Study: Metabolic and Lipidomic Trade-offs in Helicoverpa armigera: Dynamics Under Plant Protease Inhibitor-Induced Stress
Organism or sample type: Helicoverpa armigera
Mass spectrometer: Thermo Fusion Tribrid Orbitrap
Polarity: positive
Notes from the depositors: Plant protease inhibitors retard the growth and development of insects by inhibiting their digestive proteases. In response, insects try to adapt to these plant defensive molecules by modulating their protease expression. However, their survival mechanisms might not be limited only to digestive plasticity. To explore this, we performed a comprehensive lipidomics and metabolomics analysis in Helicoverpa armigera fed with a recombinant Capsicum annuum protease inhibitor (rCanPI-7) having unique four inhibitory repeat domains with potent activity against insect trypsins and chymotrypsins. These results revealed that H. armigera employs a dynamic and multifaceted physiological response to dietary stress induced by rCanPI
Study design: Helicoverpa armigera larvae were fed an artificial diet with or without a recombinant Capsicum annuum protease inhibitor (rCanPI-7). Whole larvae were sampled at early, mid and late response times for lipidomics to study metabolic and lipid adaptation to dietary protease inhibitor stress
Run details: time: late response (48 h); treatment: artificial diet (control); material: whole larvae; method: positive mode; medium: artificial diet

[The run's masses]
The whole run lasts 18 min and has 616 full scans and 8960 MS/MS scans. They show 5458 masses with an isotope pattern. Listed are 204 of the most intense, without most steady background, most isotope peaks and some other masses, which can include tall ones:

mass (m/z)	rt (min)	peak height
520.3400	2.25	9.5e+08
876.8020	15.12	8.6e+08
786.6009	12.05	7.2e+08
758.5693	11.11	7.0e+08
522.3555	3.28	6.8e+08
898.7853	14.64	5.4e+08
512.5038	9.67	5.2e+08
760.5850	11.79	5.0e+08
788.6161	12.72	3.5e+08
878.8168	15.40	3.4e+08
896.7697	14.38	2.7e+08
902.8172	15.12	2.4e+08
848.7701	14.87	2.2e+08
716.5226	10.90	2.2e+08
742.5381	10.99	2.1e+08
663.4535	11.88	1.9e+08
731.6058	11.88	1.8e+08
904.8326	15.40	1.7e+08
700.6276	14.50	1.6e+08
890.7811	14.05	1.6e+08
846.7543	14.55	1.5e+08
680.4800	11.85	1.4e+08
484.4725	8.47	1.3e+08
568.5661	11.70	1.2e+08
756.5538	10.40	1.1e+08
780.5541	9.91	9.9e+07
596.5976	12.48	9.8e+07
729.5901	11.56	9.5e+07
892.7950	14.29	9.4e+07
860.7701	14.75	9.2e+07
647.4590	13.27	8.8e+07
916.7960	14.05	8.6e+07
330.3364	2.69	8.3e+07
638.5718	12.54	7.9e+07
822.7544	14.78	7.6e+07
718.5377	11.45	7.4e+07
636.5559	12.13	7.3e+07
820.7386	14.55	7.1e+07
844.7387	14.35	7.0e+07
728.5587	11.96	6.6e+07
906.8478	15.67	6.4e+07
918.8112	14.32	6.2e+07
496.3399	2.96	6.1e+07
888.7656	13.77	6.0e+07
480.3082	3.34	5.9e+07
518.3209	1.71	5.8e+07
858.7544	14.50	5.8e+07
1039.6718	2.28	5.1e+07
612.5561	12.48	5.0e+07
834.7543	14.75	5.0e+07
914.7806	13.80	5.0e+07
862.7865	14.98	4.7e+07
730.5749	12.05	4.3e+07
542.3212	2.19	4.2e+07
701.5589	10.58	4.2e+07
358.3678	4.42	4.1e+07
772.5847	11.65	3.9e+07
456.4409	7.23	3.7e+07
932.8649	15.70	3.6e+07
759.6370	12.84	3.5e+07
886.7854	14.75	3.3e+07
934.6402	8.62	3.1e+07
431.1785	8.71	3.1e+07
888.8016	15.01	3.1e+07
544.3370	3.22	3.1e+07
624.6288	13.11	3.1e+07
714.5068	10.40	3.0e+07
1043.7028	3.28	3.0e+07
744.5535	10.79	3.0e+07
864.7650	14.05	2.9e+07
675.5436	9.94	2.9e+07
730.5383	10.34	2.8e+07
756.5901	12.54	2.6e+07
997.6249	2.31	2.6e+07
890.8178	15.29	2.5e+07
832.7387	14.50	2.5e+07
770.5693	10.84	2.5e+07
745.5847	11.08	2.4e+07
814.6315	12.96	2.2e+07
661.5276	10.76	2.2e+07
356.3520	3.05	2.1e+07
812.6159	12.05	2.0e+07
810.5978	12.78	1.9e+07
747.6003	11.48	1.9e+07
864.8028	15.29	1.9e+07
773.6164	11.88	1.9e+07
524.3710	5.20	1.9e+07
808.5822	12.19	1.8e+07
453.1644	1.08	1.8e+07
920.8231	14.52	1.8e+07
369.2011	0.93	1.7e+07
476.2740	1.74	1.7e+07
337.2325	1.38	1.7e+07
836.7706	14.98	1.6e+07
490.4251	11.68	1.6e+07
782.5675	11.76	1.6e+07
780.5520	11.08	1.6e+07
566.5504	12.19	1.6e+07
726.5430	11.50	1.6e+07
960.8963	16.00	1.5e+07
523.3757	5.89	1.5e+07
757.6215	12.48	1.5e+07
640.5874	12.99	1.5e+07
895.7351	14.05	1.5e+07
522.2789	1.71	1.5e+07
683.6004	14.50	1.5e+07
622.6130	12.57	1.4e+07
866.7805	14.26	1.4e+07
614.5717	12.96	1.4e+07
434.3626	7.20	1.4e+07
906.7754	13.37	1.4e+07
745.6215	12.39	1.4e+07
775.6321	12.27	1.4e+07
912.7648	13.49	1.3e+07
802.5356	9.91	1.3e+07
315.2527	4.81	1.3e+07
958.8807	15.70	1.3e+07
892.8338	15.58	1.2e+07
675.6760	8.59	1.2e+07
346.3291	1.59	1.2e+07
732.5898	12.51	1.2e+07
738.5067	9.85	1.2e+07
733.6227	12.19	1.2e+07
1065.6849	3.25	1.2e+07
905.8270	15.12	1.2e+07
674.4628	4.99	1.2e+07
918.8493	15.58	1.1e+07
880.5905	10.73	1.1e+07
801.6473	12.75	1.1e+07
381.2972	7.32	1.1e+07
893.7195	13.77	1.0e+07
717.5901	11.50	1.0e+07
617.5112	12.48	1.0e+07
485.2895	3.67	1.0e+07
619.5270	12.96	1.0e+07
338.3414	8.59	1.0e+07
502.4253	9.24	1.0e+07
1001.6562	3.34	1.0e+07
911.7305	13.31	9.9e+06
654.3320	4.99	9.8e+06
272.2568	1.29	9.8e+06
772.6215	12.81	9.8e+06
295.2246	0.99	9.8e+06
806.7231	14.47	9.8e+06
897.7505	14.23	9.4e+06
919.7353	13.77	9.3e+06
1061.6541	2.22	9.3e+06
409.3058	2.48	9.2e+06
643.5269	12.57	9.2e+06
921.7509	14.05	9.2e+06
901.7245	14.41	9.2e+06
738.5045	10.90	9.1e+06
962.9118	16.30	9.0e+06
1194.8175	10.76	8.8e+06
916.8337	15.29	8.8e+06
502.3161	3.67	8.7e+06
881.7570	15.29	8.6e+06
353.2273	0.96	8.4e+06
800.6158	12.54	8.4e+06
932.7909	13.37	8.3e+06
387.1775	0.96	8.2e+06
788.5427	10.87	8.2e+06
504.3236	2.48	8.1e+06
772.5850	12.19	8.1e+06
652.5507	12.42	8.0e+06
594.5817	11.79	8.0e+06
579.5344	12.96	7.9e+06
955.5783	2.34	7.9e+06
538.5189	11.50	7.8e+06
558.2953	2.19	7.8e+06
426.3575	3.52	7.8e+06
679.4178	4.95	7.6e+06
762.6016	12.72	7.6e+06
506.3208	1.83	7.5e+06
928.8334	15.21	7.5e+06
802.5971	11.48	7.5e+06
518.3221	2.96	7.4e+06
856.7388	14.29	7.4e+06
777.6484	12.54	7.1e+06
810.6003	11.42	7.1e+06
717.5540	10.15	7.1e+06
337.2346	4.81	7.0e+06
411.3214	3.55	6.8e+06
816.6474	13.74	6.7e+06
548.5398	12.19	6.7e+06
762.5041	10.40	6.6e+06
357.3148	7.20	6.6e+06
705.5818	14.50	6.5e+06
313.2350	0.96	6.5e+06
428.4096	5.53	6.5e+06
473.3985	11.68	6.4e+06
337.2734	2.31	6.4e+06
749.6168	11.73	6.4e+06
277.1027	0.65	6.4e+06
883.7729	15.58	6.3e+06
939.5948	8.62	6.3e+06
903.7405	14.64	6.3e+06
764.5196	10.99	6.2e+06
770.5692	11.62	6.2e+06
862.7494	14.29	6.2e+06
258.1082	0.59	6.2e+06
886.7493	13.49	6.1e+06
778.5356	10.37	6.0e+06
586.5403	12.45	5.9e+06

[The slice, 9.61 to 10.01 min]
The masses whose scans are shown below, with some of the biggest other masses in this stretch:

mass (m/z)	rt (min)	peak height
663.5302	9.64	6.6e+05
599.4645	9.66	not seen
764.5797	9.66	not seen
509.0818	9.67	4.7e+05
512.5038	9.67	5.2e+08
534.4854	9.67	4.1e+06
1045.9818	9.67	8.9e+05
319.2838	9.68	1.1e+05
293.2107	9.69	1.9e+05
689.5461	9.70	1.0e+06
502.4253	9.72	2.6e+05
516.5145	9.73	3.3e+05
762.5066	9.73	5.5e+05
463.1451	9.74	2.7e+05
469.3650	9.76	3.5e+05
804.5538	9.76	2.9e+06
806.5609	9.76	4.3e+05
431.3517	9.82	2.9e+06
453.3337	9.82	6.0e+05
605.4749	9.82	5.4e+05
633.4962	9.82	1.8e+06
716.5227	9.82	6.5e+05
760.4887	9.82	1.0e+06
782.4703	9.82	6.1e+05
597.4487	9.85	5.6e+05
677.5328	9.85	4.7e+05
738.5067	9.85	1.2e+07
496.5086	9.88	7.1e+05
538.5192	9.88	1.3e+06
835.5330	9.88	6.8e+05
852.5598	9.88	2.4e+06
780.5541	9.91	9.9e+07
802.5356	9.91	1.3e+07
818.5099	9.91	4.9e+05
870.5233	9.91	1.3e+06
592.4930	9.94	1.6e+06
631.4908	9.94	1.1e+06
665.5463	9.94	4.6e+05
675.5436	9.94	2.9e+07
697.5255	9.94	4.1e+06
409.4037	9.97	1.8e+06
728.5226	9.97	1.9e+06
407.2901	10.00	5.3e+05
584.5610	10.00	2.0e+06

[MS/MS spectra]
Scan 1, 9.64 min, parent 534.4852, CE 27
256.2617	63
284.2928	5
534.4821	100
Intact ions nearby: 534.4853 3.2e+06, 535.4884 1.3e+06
Ion formula C32H65NNaO3+; adduct and structure open. This ion alone may not settle the call.
Assigned peaks: 256.2617 = C16H34NO+; 284.2928 = C18H38NO+; 534.4821 = C32H65NNaO3+ precursor

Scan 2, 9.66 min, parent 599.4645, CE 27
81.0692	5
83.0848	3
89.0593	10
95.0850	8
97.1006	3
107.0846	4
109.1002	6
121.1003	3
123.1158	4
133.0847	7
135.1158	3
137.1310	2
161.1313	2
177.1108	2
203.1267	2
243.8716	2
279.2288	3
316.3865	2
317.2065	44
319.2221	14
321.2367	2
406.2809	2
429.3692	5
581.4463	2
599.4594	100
Ion formula C36H64NaO5+; adduct and structure open. This ion alone may not settle the call.
Assigned peaks: 81.0692 = C6H9+; 83.0848 = C6H11+; 95.0850 = C7H11+; 97.1006 = C7H13+; 107.0846 = C8H11+; 109.1002 = C8H13+; 121.1003 = C9H13+; 123.1158 = C9H15+; 135.1158 = C10H15+; 137.1310 = C10H17+; 161.1313 = C12H17+; 203.1267 = C10H19O4+; 279.2288 = C16H32NaO2+; 317.2065 = C18H30NaO3+; 319.2221 = C18H32NaO3+; 599.4594 = C36H64NaO5+ precursor

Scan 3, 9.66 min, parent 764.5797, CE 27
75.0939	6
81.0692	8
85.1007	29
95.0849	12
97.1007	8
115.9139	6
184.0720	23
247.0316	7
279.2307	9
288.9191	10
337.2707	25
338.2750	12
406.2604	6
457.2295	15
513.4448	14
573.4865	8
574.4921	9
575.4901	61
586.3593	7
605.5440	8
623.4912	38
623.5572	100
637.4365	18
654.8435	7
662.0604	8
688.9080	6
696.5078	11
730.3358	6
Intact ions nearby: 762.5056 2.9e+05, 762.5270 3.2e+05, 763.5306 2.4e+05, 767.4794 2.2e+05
Tentative composition C41H83NO9P+.
Assigned peaks: 81.0692 = C6H9+; 85.1007 = C6H13+; 95.0849 = C7H11+; 97.1007 = C7H13+; 184.0720 = C5H15NO4P+; 279.2307 = C18H31O2+; 337.2707 = C21H37O3+; 574.4921 = C33H69NO4P+; 623.5572 = C39H75O5+; 696.5078 = C40H73O7P+•

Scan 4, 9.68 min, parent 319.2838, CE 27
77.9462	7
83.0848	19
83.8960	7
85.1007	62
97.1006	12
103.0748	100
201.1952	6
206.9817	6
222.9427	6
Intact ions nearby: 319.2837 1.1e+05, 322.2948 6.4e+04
Likely formula C18H38O4 ([M+H]+, ion C18H39O4+).
Chance of each structure for C18H38O4 [M+H]+: 1-[2-[2-(2-methoxyethoxy)ethoxy]ethoxy]undecane, CCCCCCCCCCCOCCOCCOCCOC 0.11; none of these 0.89
Assigned peaks: 83.0848 = C6H11+; 85.1007 = C6H13+; 97.1006 = C7H13+; 103.0748 = C5H11O2+

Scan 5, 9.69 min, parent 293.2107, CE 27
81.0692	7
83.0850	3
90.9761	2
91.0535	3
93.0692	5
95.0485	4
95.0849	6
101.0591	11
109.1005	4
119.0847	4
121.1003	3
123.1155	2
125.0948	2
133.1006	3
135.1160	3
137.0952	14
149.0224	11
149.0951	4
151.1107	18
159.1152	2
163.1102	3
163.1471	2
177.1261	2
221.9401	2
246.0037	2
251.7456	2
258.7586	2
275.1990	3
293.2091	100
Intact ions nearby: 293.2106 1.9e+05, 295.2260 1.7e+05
Ion formula C18H29O3+; adduct and structure open.
Assigned peaks: 81.0692 = C6H9+; 83.0850 = C6H11+; 91.0535 = C7H7+; 93.0692 = C7H9+; 95.0485 = C6H7O+; 95.0849 = C7H11+; 101.0591 = C5H9O2+; 109.1005 = C8H13+; 119.0847 = C9H11+; 121.1003 = C9H13+; 123.1155 = C9H15+; 125.0948 = C8H13O+; 133.1006 = C10H13+; 135.1160 = C10H15+; 137.0952 = C9H13O+; 149.0951 = C10H13O+; 151.1107 = C10H15O+; 159.1152 = C12H15+; 163.1102 = C11H15O+; 163.1471 = C12H19+; 177.1261 = C12H17O+; 275.1990 = C18H27O2+ (H2O lost); 293.2091 = C18H29O3+ precursor

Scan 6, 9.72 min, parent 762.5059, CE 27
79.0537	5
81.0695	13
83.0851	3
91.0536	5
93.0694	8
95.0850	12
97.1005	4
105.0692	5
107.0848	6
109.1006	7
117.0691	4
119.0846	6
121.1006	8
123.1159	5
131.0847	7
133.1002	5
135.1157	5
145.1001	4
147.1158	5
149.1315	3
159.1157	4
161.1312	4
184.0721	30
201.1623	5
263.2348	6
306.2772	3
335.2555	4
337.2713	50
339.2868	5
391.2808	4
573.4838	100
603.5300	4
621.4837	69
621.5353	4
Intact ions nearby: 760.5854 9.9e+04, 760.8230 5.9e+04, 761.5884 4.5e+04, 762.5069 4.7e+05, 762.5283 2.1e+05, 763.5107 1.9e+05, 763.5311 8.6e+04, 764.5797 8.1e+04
Ion formula C43H73NO8P+; adduct and structure open.
Assigned peaks: 79.0537 = C6H7+; 81.0695 = C6H9+; 91.0536 = C7H7+; 93.0694 = C7H9+; 95.0850 = C7H11+; 105.0692 = C8H9+; 107.0848 = C8H11+; 109.1006 = C8H13+; 119.0846 = C9H11+; 121.1006 = C9H13+; 123.1159 = C9H15+; 131.0847 = C10H11+; 133.1002 = C10H13+; 135.1157 = C10H15+; 147.1158 = C11H15+; 159.1157 = C12H15+; 161.1312 = C12H17+; 184.0721 = C5H15NO4P+; 201.1623 = C15H21+; 263.2348 = C18H31O+; 337.2713 = C21H37O3+; 339.2868 = C21H39O3+; 391.2808 = C24H39O4+; 573.4838 = C37H65O4+; 621.4837 = C41H65O4+

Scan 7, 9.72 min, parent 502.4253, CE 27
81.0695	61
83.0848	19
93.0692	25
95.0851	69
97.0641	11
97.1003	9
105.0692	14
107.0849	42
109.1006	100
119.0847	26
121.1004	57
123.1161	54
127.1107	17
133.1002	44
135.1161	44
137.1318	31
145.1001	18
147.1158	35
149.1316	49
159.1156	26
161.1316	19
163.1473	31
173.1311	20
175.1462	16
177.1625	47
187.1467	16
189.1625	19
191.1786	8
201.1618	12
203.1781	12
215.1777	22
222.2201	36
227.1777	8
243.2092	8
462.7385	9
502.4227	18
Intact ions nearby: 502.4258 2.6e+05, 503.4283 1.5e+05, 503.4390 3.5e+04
Ion formula C32H56NO3+; adduct and structure open.
Assigned peaks: 81.0695 = C6H9+; 83.0848 = C6H11+; 93.0692 = C7H9+; 95.0851 = C7H11+; 97.0641 = C6H9O+; 97.1003 = C7H13+; 105.0692 = C8H9+; 107.0849 = C8H11+; 109.1006 = C8H13+; 119.0847 = C9H11+; 121.1004 = C9H13+; 123.1161 = C9H15+; 127.1107 = C8H15O+; 133.1002 = C10H13+; 135.1161 = C10H15+; 137.1318 = C10H17+; 145.1001 = C11H13+; 147.1158 = C11H15+; 149.1316 = C11H17+; 159.1156 = C12H15+; 161.1316 = C12H17+; 163.1473 = C12H19+; 173.1311 = C13H17+; 175.1462 = C13H19+; 177.1625 = C13H21+; 187.1467 = C14H19+; 189.1625 = C14H21+; 191.1786 = C14H23+; 201.1618 = C15H21+; 203.1781 = C15H23+; 215.1777 = C16H23+; 222.2201 = C15H28N+; 227.1777 = C17H23+; 243.2092 = C18H27+; 502.4227 = C32H56NO3+ precursor

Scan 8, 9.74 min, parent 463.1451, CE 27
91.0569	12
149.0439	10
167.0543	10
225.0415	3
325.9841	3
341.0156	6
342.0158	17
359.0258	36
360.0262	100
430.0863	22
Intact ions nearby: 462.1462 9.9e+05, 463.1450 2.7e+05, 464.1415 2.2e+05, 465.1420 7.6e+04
Likely siloxane background ion. This scan alone may not settle the call.

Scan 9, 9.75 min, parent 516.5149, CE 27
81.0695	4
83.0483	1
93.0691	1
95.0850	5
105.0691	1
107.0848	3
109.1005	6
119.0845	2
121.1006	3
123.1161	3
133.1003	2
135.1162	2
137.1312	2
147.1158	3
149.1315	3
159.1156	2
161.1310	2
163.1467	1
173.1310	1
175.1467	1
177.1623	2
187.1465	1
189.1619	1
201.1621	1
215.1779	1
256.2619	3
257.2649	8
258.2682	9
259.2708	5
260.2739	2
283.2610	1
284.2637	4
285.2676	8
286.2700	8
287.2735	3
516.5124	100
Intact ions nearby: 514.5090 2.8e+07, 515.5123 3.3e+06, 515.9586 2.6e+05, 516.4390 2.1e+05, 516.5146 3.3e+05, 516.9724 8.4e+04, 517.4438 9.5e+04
Small ions: 173.1310 C13H17+, 163.1467 C12H19+, 161.1310 C12H17+, 159.1156 C12H15+, 149.1315 C11H17+, 147.1158 C11H15+, 137.1312 C10H17+, 135.1162 C10H15+, 133.1003 C10H13+, 123.1161 C9H15+, 121.1006 C9H13+, 119.0845 C9H11+, 109.1005 C8H13+, 107.0848 C8H11+, 105.0691 C8H9+, 95.0850 C7H11+, 93.0691 C7H9+, 81.0695 C6H9+. Formula: undetermined. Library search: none. The spectrum may be mixed.

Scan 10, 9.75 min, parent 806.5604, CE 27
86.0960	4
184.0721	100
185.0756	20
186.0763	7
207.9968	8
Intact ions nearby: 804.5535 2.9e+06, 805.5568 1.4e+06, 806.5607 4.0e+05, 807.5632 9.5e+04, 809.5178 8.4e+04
Probably PC 38:7, C46H78NO8P, as [M+H]+. The selected precursor is its M+2 isotope peak.

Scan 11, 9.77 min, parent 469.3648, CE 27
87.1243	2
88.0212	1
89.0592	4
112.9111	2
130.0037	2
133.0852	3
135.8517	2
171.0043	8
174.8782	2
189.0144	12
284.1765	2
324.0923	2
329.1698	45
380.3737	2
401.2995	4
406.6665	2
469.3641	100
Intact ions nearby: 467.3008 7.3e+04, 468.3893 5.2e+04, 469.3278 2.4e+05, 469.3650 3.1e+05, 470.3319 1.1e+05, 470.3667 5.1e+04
Small ions: 133.0852 C6H13O3+, 89.0592 C4H9O2+. Formula: undetermined. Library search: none.

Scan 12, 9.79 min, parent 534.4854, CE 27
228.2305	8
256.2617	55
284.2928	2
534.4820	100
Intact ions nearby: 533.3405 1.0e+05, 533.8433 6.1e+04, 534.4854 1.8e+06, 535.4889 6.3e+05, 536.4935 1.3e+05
Ion formula C32H65NNaO3+; adduct and structure open. This ion alone may not settle the call.
Assigned peaks: 228.2305 = C14H30NO+; 256.2617 = C16H34NO+; 284.2928 = C18H38NO+; 534.4820 = C32H65NNaO3+ precursor

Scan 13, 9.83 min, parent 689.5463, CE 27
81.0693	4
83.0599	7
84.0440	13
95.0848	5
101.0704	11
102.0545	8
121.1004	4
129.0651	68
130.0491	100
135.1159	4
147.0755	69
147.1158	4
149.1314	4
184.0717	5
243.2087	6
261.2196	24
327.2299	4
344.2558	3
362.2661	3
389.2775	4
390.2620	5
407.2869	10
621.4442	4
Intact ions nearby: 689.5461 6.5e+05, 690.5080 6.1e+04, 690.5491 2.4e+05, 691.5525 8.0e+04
Likely formula C41H72N2O6 ([M+H]+, ion C41H73N2O6+).
Chance of each structure for C41H72N2O6 [M+H]+: CCCCCCCCC=CCCCCCCCC(=O)OC(C)CCCC=CCC=CCCCCCCCC(=O)NC(CCC(N)=O)C(=O)O (in silico) 0.07; CCCCCC=CCC=CC(CCCCCCC(=O)NC(CCC(N)=O)C(=O)O)OC(=O)CCCCCCCC=CCCCCCCCC (in silico) 0.05; none of these 0.88
Assigned peaks: 81.0693 = C6H9+; 83.0599 = C4H7N2+; 84.0440 = C4H6NO+; 95.0848 = C7H11+; 101.0704 = C4H9N2O+; 102.0545 = C4H8NO2+; 129.0651 = C5H9N2O2+; 130.0491 = C5H8NO3+; 135.1159 = C10H15+; 147.0755 = C5H11N2O3+; 243.2087 = C18H27+; 261.2196 = C18H29O+; 327.2299 = C22H31O2+; 390.2620 = C23H36NO4+; 407.2869 = C23H39N2O4+

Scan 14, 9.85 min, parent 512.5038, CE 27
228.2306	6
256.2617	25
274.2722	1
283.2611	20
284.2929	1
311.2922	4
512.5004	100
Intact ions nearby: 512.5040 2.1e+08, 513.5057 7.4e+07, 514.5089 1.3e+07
This mass peaks at the same time as that of scan 1, and the two masses fit one molecule, C32H65NO3, as [M+Na]+ there and [M+H]+ here. That would make the ion C32H66NO3+.
Assigned peaks: 228.2306 = C14H30NO+; 256.2617 = C16H34NO+; 283.2611 = C18H35O2+; 311.2922 = C20H39O2+; 512.5004 = C32H66NO3+ precursor

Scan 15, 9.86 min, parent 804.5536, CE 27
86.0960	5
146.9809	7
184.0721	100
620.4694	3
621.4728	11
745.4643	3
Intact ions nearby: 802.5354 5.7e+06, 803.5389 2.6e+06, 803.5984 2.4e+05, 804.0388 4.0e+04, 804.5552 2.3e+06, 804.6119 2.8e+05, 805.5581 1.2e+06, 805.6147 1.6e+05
Lipid PC 38:7 (C46H78NO8P, [M+H]+); chains and positions are not fixed.
Assigned peaks: 86.0960 = C5H12N+; 184.0721 = C5H15NO4P+; 621.4728 = C40H63NO4+•

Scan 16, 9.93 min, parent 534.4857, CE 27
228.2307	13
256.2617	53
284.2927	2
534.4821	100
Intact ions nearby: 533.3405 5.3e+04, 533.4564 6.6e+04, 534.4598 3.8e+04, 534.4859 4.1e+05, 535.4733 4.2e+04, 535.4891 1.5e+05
Ion formula C32H65NNaO3+; adduct and structure open. This ion alone may not settle the call.
Assigned peaks: 228.2307 = C14H30NO+; 256.2617 = C16H34NO+; 534.4821 = C32H65NNaO3+ precursor

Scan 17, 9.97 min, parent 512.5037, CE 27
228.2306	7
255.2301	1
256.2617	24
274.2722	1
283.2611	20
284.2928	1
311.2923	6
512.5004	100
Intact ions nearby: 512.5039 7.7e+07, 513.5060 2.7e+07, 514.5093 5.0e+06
This mass peaks at the same time as that of scan 1, and the two masses fit one molecule, C32H65NO3, as [M+Na]+ there and [M+H]+ here. That would make the ion C32H66NO3+.
Assigned peaks: 228.2306 = C14H30NO+; 256.2617 = C16H34NO+; 283.2611 = C18H35O2+; 311.2923 = C20H39O2+; 512.5004 = C32H66NO3+ precursor

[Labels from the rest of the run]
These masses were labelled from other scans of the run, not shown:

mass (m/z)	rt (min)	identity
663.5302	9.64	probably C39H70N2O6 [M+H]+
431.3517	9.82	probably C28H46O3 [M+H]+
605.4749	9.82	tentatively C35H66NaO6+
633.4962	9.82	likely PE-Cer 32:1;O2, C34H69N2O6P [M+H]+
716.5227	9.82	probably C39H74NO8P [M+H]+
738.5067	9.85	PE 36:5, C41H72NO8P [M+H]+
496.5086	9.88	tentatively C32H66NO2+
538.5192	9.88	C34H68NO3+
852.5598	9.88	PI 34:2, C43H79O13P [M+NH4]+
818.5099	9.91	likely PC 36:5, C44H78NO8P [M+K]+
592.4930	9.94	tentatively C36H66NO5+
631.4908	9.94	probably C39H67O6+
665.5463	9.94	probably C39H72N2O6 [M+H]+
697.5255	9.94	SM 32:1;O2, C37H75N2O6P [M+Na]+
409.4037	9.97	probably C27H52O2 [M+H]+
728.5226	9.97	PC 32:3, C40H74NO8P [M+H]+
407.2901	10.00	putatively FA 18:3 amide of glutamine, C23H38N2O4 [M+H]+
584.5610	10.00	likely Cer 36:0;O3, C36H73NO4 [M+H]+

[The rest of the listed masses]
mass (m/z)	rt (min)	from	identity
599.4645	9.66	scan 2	probably C36H64NaO5+ (not in the survey scan, so doubtful)
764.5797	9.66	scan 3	tentatively C41H83NO9P+ (not in the survey scan, so doubtful)
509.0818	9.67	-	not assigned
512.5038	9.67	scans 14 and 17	C32H66NO3+, which with 534.4854 and 1045.9818 fits [M+H]+ of C32H65NO3
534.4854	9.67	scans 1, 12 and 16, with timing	probably [M+Na]+ of the molecule that gives 512.5038 (C32H65NO3)
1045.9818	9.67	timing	probably [2M+Na]+ of the molecule that gives 512.5038 (C32H65NO3)
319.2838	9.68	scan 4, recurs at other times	probably C18H38O4 [M+H]+ (perhaps background, or a peak's tail)
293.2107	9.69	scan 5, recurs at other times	C18H29O3+ (perhaps background, or a peak's tail)
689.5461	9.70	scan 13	probably C41H72N2O6 [M+H]+
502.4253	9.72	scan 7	C32H56NO3+
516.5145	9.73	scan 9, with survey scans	probably an isotope peak of 512.5038
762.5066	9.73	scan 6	C43H73NO8P+
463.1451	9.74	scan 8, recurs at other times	probably a siloxane background ion (perhaps background, or a peak's tail)
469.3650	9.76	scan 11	not assigned
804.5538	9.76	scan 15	PC 38:7, C46H78NO8P [M+H]+
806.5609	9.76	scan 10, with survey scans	probably an isotope peak of 804.5538
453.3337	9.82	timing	probably [M+Na]+ of the molecule that gives 431.3517 (C28H46O3)
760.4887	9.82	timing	probably [M+Na]+ of the molecule that gives 738.5067 (PE 36:5)
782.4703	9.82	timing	probably [M+2Na-H]+ of the molecule that gives 738.5067 (PE 36:5)
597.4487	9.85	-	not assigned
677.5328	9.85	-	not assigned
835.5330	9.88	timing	probably [M+H]+ of the molecule that gives 852.5598 (PI 34:2)
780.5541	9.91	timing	probably [M+H]+ of the molecule that gives 818.5099 (likely PC 36:5)
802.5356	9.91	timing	probably [M+Na]+ of the molecule that gives 818.5099 (likely PC 36:5)
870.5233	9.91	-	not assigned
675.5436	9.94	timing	probably [M+H]+ of the molecule that gives 697.5255 (SM 32:1;O2)

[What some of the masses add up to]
- At 9.67 min, 3 masses probably come from one molecule, C32H65NO3: 512.5038 [M+H]+, 534.4854 [M+Na]+ and 1045.9818 [2M+Na]+.
- At 9.82 min, 2 masses probably come from one molecule, C28H46O3: 431.3517 [M+H]+ and 453.3337 [M+Na]+.
- At 9.85 min, 3 masses probably come from one molecule, PE 36:5 (C41H72NO8P): 738.5067 [M+H]+, 760.4887 [M+Na]+ and 782.4703 [M+2Na-H]+.
- At 9.88 min, 2 masses probably come from one molecule, PI 34:2 (C43H79O13P): 852.5598 [M+NH4]+ and 835.5330 [M+H]+.
- At 9.91 min, 3 masses probably come from one molecule, likely PC 36:5 (C44H78NO8P): 818.5099 [M+K]+, 780.5541 [M+H]+ and 802.5356 [M+Na]+.
- At 9.94 min, 2 masses probably come from one molecule, SM 32:1;O2 (C37H75N2O6P): 697.5255 [M+Na]+ and 675.5436 [M+H]+.